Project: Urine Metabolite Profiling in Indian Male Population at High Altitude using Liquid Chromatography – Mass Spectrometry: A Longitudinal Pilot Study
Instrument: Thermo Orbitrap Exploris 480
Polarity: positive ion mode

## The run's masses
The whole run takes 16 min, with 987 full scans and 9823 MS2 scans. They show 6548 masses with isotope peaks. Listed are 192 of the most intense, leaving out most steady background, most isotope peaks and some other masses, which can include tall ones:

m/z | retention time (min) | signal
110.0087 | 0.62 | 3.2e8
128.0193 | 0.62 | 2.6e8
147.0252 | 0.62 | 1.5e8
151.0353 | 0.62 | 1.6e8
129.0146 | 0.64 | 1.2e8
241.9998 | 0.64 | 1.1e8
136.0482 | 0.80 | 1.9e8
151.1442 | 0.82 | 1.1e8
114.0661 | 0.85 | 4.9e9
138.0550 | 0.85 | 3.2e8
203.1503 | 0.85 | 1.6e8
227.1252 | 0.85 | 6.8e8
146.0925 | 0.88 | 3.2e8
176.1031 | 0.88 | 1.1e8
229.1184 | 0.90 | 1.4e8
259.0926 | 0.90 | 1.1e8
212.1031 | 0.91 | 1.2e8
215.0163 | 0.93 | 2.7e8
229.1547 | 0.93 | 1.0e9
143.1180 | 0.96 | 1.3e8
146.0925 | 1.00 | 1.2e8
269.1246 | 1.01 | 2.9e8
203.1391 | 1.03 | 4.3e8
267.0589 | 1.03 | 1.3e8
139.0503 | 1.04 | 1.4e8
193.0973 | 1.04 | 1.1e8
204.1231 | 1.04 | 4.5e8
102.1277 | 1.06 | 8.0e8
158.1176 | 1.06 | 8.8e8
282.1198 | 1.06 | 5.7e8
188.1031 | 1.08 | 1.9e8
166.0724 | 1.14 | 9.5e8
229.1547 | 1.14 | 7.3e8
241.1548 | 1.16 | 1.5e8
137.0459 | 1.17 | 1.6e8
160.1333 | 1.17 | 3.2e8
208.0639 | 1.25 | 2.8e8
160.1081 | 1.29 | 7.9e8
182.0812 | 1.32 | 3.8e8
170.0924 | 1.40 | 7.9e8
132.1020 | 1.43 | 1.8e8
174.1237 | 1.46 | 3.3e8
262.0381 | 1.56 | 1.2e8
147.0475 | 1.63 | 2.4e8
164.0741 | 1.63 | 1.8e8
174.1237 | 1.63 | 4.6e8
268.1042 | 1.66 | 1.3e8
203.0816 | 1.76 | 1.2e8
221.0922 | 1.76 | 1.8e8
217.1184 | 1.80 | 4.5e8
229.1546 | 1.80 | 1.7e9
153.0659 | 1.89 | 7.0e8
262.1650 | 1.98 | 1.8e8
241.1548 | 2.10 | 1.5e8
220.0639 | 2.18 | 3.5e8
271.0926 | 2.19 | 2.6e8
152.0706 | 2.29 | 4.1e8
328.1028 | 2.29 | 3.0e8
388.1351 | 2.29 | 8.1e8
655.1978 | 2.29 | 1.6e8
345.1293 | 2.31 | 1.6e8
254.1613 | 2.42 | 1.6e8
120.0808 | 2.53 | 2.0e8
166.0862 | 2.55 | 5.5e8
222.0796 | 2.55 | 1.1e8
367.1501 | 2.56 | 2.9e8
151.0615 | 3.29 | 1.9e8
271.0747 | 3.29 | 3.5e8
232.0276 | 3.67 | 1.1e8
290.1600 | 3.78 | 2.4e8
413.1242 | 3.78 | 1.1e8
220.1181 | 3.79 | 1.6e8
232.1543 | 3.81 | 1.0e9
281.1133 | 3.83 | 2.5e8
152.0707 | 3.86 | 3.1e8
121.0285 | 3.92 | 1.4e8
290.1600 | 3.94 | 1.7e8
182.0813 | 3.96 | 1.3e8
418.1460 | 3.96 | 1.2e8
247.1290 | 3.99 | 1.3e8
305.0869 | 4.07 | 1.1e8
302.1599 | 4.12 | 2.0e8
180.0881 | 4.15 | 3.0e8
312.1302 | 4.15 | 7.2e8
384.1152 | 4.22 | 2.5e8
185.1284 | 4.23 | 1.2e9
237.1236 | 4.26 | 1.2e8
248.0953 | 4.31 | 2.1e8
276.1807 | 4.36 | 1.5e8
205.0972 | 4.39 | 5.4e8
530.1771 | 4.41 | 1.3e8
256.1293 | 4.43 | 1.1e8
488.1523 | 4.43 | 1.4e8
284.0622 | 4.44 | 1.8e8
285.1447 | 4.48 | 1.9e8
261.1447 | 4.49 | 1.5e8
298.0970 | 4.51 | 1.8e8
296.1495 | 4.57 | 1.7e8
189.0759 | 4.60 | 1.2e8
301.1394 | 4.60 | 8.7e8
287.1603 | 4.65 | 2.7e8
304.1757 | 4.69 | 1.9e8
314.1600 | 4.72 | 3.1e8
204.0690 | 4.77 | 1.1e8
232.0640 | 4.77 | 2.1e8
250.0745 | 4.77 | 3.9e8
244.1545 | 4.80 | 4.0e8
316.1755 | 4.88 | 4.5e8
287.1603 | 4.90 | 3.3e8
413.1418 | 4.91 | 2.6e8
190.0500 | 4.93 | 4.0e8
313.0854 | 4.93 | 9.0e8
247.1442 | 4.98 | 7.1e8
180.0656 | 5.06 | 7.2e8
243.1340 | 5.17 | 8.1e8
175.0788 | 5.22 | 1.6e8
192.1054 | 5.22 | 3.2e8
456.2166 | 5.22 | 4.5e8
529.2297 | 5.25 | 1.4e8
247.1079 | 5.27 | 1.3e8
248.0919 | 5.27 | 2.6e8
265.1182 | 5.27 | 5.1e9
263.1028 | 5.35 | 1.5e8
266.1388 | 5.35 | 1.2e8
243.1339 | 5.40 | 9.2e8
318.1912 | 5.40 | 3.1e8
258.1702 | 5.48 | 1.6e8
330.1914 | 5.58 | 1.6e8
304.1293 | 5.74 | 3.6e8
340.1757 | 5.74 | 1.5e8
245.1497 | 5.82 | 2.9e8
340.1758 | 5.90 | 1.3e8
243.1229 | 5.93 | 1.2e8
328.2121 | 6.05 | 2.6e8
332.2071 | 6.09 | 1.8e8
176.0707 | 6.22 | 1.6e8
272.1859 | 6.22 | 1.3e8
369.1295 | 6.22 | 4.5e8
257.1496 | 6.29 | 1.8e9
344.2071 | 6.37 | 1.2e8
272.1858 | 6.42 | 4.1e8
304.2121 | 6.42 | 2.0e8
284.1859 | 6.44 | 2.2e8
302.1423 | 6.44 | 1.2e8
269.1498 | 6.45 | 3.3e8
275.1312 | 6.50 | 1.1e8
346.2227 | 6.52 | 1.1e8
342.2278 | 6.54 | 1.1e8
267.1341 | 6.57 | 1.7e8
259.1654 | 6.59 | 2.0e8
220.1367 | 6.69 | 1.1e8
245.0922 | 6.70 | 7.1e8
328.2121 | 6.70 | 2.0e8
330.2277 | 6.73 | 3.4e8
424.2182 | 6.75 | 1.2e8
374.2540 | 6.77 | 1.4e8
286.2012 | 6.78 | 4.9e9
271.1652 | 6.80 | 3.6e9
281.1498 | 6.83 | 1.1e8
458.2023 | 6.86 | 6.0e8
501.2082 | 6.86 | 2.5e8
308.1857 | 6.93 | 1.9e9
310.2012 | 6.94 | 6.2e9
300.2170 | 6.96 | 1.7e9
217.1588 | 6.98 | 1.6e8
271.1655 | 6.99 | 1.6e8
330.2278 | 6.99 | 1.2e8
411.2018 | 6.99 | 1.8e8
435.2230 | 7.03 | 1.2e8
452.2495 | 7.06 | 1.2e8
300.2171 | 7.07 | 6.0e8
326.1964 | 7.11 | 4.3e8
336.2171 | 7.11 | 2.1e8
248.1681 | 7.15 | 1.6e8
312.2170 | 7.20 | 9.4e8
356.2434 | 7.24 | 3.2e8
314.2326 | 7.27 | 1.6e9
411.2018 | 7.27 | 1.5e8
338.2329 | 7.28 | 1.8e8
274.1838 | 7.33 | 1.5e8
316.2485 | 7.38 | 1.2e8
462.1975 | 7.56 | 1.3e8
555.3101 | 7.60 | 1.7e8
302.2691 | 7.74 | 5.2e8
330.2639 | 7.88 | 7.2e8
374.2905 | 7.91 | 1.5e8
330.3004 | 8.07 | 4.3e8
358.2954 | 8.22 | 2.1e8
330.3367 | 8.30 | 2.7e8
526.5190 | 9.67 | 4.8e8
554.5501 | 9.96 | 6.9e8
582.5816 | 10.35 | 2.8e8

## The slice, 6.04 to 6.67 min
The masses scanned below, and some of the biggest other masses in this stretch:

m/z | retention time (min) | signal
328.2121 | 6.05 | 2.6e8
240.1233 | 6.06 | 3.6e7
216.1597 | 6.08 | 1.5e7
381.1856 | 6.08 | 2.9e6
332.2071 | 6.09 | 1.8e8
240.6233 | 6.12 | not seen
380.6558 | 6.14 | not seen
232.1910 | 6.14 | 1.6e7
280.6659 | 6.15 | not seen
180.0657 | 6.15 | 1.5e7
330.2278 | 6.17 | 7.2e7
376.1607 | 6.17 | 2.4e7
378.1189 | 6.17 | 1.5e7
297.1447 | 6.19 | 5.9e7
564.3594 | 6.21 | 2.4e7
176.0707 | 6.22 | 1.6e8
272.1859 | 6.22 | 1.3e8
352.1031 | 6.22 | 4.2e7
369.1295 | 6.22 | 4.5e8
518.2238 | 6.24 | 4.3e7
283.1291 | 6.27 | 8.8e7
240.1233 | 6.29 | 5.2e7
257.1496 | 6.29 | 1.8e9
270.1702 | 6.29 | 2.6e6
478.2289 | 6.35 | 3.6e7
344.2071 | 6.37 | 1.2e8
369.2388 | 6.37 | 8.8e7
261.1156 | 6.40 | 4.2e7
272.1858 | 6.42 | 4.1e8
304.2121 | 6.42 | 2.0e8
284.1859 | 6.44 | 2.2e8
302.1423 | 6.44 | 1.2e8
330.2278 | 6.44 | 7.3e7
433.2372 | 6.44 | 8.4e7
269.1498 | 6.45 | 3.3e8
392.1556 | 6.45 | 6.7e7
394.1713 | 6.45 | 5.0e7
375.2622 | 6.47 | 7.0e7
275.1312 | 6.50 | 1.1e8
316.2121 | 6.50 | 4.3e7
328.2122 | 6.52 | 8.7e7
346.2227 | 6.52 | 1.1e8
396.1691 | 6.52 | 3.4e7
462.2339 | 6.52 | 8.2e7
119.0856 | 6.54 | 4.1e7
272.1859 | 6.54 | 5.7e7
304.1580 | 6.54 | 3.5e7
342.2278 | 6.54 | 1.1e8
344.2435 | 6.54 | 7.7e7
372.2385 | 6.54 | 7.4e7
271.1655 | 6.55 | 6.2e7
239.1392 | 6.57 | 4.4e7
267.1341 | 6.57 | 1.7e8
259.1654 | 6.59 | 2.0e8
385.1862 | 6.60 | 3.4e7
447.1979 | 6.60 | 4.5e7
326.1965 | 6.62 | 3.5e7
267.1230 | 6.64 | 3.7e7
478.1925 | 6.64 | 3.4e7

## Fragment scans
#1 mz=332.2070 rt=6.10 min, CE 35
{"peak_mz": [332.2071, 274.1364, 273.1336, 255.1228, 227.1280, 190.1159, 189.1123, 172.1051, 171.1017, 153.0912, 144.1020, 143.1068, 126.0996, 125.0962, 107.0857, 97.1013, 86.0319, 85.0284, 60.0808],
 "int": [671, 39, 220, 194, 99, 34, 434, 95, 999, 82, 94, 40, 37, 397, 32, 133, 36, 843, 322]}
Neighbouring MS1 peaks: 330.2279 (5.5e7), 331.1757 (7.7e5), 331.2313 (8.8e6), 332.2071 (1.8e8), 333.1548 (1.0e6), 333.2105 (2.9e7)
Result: Level 3: CAR 9:1;O2 | C16H29NO6 | [M+H]+.

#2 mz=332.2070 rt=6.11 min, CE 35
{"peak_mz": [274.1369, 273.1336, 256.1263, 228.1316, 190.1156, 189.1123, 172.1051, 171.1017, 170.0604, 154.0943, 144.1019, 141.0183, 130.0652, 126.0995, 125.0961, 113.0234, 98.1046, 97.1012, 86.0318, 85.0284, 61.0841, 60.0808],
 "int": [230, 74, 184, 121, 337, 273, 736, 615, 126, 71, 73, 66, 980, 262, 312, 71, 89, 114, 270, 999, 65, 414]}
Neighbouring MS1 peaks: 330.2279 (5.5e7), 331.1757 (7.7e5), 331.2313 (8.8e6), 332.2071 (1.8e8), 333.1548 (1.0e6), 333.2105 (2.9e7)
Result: Peaks explained: 171.1017 C9H15O3+, 130.0652 C9H8N+, 85.0284 C4H5O2+, 60.0808 C3H10N+. [M+H]+ of CAR 9:1;O2, C16H29NO6 (rule-based lipid annotation).

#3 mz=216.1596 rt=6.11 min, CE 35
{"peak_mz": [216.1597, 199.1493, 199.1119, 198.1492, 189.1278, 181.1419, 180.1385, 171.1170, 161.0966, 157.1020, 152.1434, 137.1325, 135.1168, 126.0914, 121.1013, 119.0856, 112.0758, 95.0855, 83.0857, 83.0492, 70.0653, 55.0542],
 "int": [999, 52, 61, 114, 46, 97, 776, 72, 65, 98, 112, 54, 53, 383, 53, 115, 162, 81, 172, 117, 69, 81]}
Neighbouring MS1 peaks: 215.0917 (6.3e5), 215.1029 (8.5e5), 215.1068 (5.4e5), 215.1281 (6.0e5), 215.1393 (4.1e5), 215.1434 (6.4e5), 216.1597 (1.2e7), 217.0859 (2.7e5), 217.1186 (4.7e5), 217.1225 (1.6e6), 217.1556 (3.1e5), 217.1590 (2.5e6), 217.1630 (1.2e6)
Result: Fragment formulas: 180.1385 C11H18NO+, 126.0914 C7H12NO+, 83.0857 C6H11+. The ion is C11H22NO3+.

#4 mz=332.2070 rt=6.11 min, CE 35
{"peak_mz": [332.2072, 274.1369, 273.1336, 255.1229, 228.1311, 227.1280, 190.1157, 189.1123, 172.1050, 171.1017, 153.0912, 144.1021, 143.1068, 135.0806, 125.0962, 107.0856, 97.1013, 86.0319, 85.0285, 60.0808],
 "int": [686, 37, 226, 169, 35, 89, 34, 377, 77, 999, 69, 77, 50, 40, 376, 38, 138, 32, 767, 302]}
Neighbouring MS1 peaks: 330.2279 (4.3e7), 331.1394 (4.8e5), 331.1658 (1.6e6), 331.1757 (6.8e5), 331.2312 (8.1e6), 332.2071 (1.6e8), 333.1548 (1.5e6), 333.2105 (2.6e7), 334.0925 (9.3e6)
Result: Fragment formulas: 189.1123 C9H17O4+, 171.1017 C9H15O3+, 85.0285 C4H5O2+. Level 3: CAR 9:1;O2 | C16H29NO6 | [M+H]+. The places of the oxygens and of any double bond are not determined.

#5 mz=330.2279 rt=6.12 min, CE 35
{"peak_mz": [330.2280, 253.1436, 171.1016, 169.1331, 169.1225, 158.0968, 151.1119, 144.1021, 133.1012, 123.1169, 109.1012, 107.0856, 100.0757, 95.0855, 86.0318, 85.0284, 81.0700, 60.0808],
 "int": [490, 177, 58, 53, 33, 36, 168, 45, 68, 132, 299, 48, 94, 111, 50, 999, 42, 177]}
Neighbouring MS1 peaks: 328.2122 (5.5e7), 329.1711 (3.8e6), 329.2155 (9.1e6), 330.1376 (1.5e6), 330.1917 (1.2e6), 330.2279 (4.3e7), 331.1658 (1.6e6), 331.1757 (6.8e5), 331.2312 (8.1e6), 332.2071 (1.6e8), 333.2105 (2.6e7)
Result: Fragments: 253.1436 C14H21O4+, 151.1119 C10H15O+, 123.1169 C9H15+, 109.1012 C8H13+, 85.0284 C4H5O2+, 60.0808 C3H10N+. Lipid: CAR 10:1;O (C17H31NO5, [M+H]+).

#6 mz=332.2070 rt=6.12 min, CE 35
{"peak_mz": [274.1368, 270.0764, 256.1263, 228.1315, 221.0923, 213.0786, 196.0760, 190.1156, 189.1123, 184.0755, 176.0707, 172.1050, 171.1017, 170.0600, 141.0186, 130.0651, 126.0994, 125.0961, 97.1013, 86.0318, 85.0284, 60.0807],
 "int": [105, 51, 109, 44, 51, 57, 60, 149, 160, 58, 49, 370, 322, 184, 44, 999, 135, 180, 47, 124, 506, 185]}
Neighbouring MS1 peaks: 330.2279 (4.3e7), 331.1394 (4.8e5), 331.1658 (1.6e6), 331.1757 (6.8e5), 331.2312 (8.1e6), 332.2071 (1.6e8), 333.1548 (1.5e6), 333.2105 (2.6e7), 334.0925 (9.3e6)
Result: Peaks explained: 130.0651 C9H8N+, 85.0284 C4H5O2+. Level 3: CAR 9:1;O2 | C16H29NO6 | [M+H]+.

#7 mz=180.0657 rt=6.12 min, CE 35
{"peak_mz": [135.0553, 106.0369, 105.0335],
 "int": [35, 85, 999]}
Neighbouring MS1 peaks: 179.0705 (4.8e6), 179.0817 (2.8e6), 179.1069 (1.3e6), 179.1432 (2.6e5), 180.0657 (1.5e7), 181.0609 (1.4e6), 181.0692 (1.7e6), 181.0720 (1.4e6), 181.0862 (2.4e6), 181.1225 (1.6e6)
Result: The ion is C9H10NO3+.

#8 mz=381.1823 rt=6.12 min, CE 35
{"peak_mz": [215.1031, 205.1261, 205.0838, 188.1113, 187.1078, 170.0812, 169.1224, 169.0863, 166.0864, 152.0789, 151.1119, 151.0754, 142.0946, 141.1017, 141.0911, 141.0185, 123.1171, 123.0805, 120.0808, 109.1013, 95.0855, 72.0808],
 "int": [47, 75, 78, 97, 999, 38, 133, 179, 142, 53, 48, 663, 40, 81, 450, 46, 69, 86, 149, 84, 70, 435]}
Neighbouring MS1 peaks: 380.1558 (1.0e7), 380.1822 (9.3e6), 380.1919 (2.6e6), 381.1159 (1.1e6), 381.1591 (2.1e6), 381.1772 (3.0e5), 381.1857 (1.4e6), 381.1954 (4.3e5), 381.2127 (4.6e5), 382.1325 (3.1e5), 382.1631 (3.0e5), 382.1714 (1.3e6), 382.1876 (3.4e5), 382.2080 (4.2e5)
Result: Low-mass fragments fit 169.0863 C9H13O3+, 151.0754 C9H11O2+, 141.0911 C8H13O2+, 120.0808 C8H10N+, 72.0808 C4H10N+. The spectrum may be mixed.

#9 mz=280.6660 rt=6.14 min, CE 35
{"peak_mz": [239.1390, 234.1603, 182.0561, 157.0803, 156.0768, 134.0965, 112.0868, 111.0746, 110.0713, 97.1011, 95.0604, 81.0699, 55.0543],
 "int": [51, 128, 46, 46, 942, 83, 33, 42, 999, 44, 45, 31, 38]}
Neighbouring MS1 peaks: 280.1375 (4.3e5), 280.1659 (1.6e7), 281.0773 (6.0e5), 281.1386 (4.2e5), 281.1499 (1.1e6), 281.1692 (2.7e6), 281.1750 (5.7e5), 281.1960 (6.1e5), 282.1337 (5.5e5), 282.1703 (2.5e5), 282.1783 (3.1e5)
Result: Not annotated.

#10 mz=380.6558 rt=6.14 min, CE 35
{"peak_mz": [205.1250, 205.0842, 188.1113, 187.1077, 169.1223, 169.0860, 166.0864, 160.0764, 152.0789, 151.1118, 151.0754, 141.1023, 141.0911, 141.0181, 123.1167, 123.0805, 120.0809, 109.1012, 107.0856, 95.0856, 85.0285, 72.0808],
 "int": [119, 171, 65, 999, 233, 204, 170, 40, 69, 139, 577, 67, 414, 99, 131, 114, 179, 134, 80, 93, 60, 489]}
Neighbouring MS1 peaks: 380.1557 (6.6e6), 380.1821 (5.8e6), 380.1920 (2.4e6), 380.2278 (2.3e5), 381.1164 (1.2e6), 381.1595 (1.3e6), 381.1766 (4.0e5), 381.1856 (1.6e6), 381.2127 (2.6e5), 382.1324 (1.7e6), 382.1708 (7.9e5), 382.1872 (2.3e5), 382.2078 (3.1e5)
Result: Low-mass fragments fit 169.1223 C10H17O2+, 169.0860 C9H13O3+, 151.0754 C9H11O2+, 141.0911 C8H13O2+, 72.0808 C4H10N+.

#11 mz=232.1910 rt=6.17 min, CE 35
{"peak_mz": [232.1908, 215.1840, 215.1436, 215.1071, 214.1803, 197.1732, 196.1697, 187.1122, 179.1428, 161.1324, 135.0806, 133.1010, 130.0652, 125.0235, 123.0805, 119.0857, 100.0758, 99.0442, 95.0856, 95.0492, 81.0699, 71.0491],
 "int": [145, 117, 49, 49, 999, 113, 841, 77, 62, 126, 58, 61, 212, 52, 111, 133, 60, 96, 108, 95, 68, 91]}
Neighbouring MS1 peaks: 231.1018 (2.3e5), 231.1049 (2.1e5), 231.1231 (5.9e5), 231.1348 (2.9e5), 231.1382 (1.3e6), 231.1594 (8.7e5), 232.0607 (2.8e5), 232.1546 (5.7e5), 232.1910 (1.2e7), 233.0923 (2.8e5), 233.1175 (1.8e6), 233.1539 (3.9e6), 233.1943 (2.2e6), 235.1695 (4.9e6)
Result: Tentative composition C12H26NO3+.

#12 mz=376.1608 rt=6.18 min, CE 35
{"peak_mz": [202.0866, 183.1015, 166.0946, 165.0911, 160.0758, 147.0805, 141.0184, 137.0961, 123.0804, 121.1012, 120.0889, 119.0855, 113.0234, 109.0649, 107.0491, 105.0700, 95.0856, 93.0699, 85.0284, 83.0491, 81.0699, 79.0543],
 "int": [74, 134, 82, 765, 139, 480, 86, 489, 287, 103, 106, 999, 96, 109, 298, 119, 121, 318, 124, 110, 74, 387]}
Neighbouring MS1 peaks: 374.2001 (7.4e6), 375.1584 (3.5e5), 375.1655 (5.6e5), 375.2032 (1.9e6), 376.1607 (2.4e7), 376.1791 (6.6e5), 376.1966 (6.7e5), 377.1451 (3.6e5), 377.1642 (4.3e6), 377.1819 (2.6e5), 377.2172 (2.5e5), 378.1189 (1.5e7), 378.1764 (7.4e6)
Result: Fragment formulas: 165.0911 C10H13O2+, 137.0961 C9H13O+, 119.0855 C9H11+. C16H26NO9+; most likely C16H22O9 as [M+NH4]+. No structure assigned.

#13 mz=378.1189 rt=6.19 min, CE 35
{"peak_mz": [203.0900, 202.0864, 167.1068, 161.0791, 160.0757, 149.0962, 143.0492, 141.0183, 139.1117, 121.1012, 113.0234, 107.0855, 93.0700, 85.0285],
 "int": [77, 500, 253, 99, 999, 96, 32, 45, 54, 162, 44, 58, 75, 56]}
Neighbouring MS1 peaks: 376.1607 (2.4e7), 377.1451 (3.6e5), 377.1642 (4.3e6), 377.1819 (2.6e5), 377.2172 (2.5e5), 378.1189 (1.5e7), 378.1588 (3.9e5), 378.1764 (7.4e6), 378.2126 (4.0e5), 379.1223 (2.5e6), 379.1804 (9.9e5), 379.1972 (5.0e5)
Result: Fragment formulas: 202.0864 C12H12NO2+, 167.1068 C10H15O2+, 160.0757 C10H10NO+. Tentatively CC(=O)Nc1ccc2ccccc2c1OC1OC(C(=O)O)C(O)C(O)C1O or a related isomer (C18H19NO8, [M+H]+).
Structure candidates for C18H19NO8 [M+H]+, most likely first: 40% CC(=O)Nc1ccc2ccccc2c1OC1OC(C(=O)O)C(O)C(O)C1O; 8% CC(=O)Nc1ccc2cc(OC3OC(C(=O)O)C(O)C(O)C3O)ccc2c1; 52% none of these

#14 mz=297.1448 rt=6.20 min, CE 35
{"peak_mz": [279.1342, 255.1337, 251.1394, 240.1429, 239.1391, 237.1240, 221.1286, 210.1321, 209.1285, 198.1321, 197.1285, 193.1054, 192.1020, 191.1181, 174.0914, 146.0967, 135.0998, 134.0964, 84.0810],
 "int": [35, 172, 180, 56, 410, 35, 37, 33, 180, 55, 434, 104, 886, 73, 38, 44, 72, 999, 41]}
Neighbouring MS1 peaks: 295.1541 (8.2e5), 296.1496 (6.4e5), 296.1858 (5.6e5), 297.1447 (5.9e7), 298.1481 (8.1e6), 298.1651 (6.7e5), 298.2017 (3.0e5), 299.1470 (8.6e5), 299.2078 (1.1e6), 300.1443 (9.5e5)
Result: Fragments: 197.1285 C10H17N2O2+, 192.1020 C11H14NO2+, 134.0964 C9H12N+. C14H21N2O5+; most likely C14H20N2O5 as [M+H]+. No structure assigned. Likely class: Carboxylic acids and derivatives.
Structure candidates for C14H20N2O5 [M+H]+, most likely first: 11% CC(=O)NC(CCCCn1cccc1C(=O)CO)C(=O)O (in silico); 3% CC(=O)NC(CCCCn1c(C=O)ccc1CO)C(=O)O (in silico); 86% none of these

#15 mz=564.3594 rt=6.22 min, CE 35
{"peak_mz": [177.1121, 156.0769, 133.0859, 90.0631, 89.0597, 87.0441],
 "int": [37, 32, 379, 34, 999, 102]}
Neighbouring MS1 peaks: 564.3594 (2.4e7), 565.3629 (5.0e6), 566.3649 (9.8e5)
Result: Assigned product ions: 177.1121 C8H17O4+, 133.0859 C6H13O3+, 89.0597 C4H9O2+, 87.0441 C4H7O2+. Tentative: dodecaethylene glycol (C24H50O13, [M+NH4]+), O(CCOCCO)CCOCCOCCOCCOCCOCCOCCOCCOCCOCCO, or a close isomer.

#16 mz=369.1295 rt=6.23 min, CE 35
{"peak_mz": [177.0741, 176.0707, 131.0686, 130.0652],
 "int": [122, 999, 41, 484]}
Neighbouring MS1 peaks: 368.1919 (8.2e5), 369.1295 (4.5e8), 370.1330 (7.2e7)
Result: Peaks explained: 176.0707 C10H10NO2+, 130.0652 C9H8N+. C16H21N2O8+; most likely C16H17NO8 as [M+NH4]+. No structure assigned.
Structure candidates for C16H17NO8 [M+NH4]+, most likely first: 13% O=C(O)Cc1cn(C2OC(C(=O)O)C(O)C(O)C2O)c2ccccc12 (in silico); 5% Indolylacetylglucuronide, O=C(Cc1c[nH]c2ccccc12)OC1OC(C(=O)O)C(O)C(O)C1O; 82% none of these

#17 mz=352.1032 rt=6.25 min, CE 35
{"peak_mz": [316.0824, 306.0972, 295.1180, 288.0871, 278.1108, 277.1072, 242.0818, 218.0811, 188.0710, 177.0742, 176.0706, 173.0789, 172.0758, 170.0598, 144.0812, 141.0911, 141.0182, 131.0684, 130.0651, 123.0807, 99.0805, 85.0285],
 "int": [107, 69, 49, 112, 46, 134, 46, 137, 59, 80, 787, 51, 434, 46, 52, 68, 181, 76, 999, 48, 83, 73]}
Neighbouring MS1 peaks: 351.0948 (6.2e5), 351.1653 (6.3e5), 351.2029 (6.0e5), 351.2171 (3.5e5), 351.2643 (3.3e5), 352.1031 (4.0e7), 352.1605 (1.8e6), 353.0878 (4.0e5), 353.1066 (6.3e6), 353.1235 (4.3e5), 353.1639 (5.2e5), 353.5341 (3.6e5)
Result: Peaks explained: 176.0706 C10H10NO2+, 172.0758 C11H10NO+, 141.0182 C6H5O4+, 130.0651 C9H8N+. C16H18NO8+; most likely C16H17NO8 as [M+H]+. No structure assigned.
Structure candidates for C16H17NO8 [M+H]+, most likely first: 19% O=C(O)Cc1cn(C2OC(C(=O)O)C(O)C(O)C2O)c2ccccc12 (in silico); 4% Indolylacetylglucuronide, O=C(Cc1c[nH]c2ccccc12)OC1OC(C(=O)O)C(O)C(O)C1O; 77% none of these

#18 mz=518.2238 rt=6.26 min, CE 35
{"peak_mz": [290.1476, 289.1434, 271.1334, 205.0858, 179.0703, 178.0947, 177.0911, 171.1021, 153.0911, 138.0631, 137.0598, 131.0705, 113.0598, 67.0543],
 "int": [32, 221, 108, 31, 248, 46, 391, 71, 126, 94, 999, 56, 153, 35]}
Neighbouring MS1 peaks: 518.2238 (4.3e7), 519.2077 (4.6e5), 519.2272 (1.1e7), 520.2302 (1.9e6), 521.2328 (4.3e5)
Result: Fragment formulas: 177.0911 C11H13O2+, 137.0598 C8H9O2+. C23H36NO12+; most likely C23H32O12 as [M+NH4]+. No structure assigned.

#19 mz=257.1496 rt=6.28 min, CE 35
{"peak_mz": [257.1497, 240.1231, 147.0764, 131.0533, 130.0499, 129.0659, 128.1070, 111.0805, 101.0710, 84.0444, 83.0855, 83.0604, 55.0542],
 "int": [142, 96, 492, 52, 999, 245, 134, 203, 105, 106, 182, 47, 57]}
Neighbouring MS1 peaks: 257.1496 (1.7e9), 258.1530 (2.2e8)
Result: Fragments: 147.0764 C5H11N2O3+, 130.0499 C5H8NO3+, 129.0659 C5H9N2O2+. C12H21N2O4+; most likely C12H20N2O4 as [M+H]+. No structure assigned. Likely class: Carboxylic acids and derivatives.
Structure candidates for C12H20N2O4 [M+H]+, most likely first: 17% N(2)-[(2E)-3-methylhex-2-enoyl]-glutamine, CCCC(C)=CC(=O)NC(CCC(N)=O)C(=O)O; 6% 5-amino-2-(hept-2-enoylamino)-5-oxopentanoic acid, CCCCC=CC(=O)NC(CCC(N)=O)C(=O)O (in silico); 77% none of these

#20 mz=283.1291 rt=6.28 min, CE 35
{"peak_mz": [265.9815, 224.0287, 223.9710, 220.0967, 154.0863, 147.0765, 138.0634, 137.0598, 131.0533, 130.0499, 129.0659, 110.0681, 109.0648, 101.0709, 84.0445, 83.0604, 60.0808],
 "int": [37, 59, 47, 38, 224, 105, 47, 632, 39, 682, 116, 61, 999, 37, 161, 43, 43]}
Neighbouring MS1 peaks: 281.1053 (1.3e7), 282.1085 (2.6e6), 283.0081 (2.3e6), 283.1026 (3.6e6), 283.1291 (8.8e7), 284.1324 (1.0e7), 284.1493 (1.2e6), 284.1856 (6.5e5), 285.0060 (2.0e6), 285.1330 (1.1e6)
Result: Assigned product ions: 154.0863 C8H12NO2+, 137.0598 C8H9O2+, 130.0499 C5H8NO3+, 129.0659 C5H9N2O2+, 109.0648 C7H9O+, 84.0445 C4H6NO+. Level 3: related to the [M+H]+ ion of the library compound, CC=CC=CC(=O)NC(CCC(N)=O)C(=O)O, with +C2H2O (+42.0106 Da). Formula C13H18N2O5, [M+H]+. The formula is firmer than the structure.

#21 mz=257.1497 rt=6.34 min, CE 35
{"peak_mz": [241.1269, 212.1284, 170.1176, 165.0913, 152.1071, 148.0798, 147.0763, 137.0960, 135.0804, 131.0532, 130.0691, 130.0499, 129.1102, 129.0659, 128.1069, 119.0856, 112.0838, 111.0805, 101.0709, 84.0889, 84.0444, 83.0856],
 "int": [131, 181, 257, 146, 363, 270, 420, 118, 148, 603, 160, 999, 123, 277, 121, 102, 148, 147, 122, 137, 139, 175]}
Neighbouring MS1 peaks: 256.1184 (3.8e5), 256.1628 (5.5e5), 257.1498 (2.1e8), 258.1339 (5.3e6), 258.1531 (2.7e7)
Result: Assigned product ions: 152.1071 C9H14NO+, 147.0763 C5H11N2O3+, 130.0499 C5H8NO3+, 129.0659 C5H9N2O2+. C12H21N2O4+; most likely C12H20N2O4 as [M+H]+. No structure assigned. Likely class: Carboxylic acids and derivatives.
Structure candidates for C12H20N2O4 [M+H]+, most likely first: 12% 5-amino-2-(hept-2-enoylamino)-5-oxopentanoic acid, CCCCC=CC(=O)NC(CCC(N)=O)C(=O)O (in silico); 8% N(2)-[(2E)-3-methylhex-2-enoyl]-glutamine, CCCC(C)=CC(=O)NC(CCC(N)=O)C(=O)O; 80% none of these

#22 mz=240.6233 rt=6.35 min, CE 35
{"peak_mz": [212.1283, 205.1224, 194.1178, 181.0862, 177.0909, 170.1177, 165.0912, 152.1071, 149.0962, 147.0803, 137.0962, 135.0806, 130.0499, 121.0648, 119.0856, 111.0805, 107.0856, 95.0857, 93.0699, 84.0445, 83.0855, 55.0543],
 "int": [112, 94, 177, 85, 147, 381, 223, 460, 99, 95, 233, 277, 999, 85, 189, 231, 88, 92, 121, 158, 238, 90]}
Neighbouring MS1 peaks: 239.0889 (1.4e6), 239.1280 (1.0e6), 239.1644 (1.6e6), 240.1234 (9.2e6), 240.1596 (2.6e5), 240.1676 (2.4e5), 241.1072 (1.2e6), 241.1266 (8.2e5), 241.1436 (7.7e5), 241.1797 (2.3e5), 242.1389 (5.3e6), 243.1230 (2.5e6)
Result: Unassigned.

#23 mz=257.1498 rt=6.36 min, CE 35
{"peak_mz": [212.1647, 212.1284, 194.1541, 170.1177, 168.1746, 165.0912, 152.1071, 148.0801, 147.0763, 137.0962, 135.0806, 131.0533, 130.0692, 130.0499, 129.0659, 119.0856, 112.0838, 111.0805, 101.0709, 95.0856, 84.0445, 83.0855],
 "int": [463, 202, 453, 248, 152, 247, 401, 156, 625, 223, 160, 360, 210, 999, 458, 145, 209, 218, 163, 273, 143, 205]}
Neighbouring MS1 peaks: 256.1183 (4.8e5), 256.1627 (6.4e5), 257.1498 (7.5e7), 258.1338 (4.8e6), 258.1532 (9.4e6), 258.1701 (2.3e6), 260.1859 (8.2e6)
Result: Assigned ions: 170.1177 C9H16NO2+, 152.1071 C9H14NO+, 147.0763 C5H11N2O3+, 130.0499 C5H8NO3+, 129.0659 C5H9N2O2+, 95.0856 C7H11+. C12H21N2O4+; most likely C12H20N2O4 as [M+H]+. No structure assigned.

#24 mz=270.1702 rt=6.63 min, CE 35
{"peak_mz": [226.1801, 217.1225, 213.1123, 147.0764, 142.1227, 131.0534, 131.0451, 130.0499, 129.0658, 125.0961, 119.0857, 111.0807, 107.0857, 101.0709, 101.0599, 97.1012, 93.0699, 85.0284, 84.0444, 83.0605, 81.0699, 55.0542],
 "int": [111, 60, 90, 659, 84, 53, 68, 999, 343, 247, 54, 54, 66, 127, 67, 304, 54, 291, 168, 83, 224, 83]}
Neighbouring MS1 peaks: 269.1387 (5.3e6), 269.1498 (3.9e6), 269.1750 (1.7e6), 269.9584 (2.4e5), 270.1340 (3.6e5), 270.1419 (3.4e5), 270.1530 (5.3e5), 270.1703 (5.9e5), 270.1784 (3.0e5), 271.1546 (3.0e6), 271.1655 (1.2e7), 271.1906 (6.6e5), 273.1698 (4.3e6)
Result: Low-mass fragments fit 130.0499 C5H8NO3+, 125.0961 C8H13O+, 97.1012 C7H13+, 85.0284 C4H5O2+, 81.0699 C6H9+. The spectrum may be mixed.

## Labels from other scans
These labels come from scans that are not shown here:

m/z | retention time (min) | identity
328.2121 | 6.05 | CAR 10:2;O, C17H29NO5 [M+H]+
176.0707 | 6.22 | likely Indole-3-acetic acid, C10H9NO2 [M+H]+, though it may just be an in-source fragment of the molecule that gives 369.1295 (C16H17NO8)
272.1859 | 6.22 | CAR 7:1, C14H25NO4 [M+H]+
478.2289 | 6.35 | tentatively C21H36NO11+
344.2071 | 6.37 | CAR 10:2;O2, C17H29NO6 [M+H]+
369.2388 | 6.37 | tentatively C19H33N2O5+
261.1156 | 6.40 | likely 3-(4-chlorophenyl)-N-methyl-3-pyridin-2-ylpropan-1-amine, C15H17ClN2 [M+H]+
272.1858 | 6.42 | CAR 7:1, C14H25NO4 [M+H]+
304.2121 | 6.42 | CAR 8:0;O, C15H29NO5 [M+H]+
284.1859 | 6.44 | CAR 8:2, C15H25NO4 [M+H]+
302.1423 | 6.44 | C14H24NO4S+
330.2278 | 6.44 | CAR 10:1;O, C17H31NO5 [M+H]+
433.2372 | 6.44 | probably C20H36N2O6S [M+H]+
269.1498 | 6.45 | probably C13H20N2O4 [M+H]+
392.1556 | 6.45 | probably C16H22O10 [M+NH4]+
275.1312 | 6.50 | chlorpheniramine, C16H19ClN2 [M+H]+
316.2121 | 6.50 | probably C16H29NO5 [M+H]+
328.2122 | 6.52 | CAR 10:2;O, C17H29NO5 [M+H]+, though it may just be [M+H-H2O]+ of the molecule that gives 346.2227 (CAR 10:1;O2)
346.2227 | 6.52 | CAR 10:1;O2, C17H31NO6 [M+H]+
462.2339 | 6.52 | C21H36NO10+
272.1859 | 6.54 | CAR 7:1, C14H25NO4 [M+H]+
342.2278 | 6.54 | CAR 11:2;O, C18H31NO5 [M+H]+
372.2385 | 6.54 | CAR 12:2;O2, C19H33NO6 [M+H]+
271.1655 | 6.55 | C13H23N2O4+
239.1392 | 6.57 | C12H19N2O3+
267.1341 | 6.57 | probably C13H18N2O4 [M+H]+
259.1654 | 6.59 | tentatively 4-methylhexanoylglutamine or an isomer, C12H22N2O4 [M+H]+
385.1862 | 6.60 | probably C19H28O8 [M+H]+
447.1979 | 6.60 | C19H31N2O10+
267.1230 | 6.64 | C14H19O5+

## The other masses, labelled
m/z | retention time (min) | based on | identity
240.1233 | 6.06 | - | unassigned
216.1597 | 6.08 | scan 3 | C11H22NO3+
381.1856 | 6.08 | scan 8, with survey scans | probably an isotope peak of 380.1822
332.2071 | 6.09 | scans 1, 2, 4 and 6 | CAR 9:1;O2, C16H29NO6 [M+H]+
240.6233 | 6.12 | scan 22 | unassigned
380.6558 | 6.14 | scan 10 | unassigned
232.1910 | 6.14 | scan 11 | tentatively C12H26NO3+
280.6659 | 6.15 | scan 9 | unassigned
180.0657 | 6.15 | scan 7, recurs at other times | C9H10NO3+ (perhaps background, or a peak's tail)
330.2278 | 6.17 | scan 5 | CAR 10:1;O, C17H31NO5 [M+H]+
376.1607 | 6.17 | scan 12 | probably C16H22O9 [M+NH4]+
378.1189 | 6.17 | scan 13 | tentatively CC(=O)Nc1ccc2ccccc2c1OC1OC(C(=O)O)C(O)C(O)C1O or an isomer, C18H19NO8 [M+H]+
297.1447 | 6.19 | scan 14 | probably C14H20N2O5 [M+H]+
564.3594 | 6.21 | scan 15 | tentatively dodecaethylene glycol or an isomer, C24H50O13 [M+NH4]+, usually a lab contaminant
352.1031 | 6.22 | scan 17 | probably C16H17NO8 [M+H]+
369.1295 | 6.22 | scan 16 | probably C16H17NO8 [M+NH4]+
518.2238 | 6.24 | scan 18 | probably C23H32O12 [M+NH4]+
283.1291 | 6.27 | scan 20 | probably C13H18N2O5 [M+H]+
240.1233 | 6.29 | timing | probably [M+H-NH3]+ of the molecule that gives 257.1496 (C12H20N2O4)
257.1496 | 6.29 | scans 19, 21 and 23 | probably C12H20N2O4 [M+H]+
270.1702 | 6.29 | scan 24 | unassigned
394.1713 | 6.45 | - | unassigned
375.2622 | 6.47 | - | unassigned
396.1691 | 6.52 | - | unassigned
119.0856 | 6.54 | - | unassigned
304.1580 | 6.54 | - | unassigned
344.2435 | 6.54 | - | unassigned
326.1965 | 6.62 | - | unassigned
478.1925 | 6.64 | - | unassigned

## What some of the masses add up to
- At 6.29 min, 2 masses probably come from one molecule, C12H20N2O4: 257.1496 [M+H]+ and 240.1233 [M+H-NH3]+.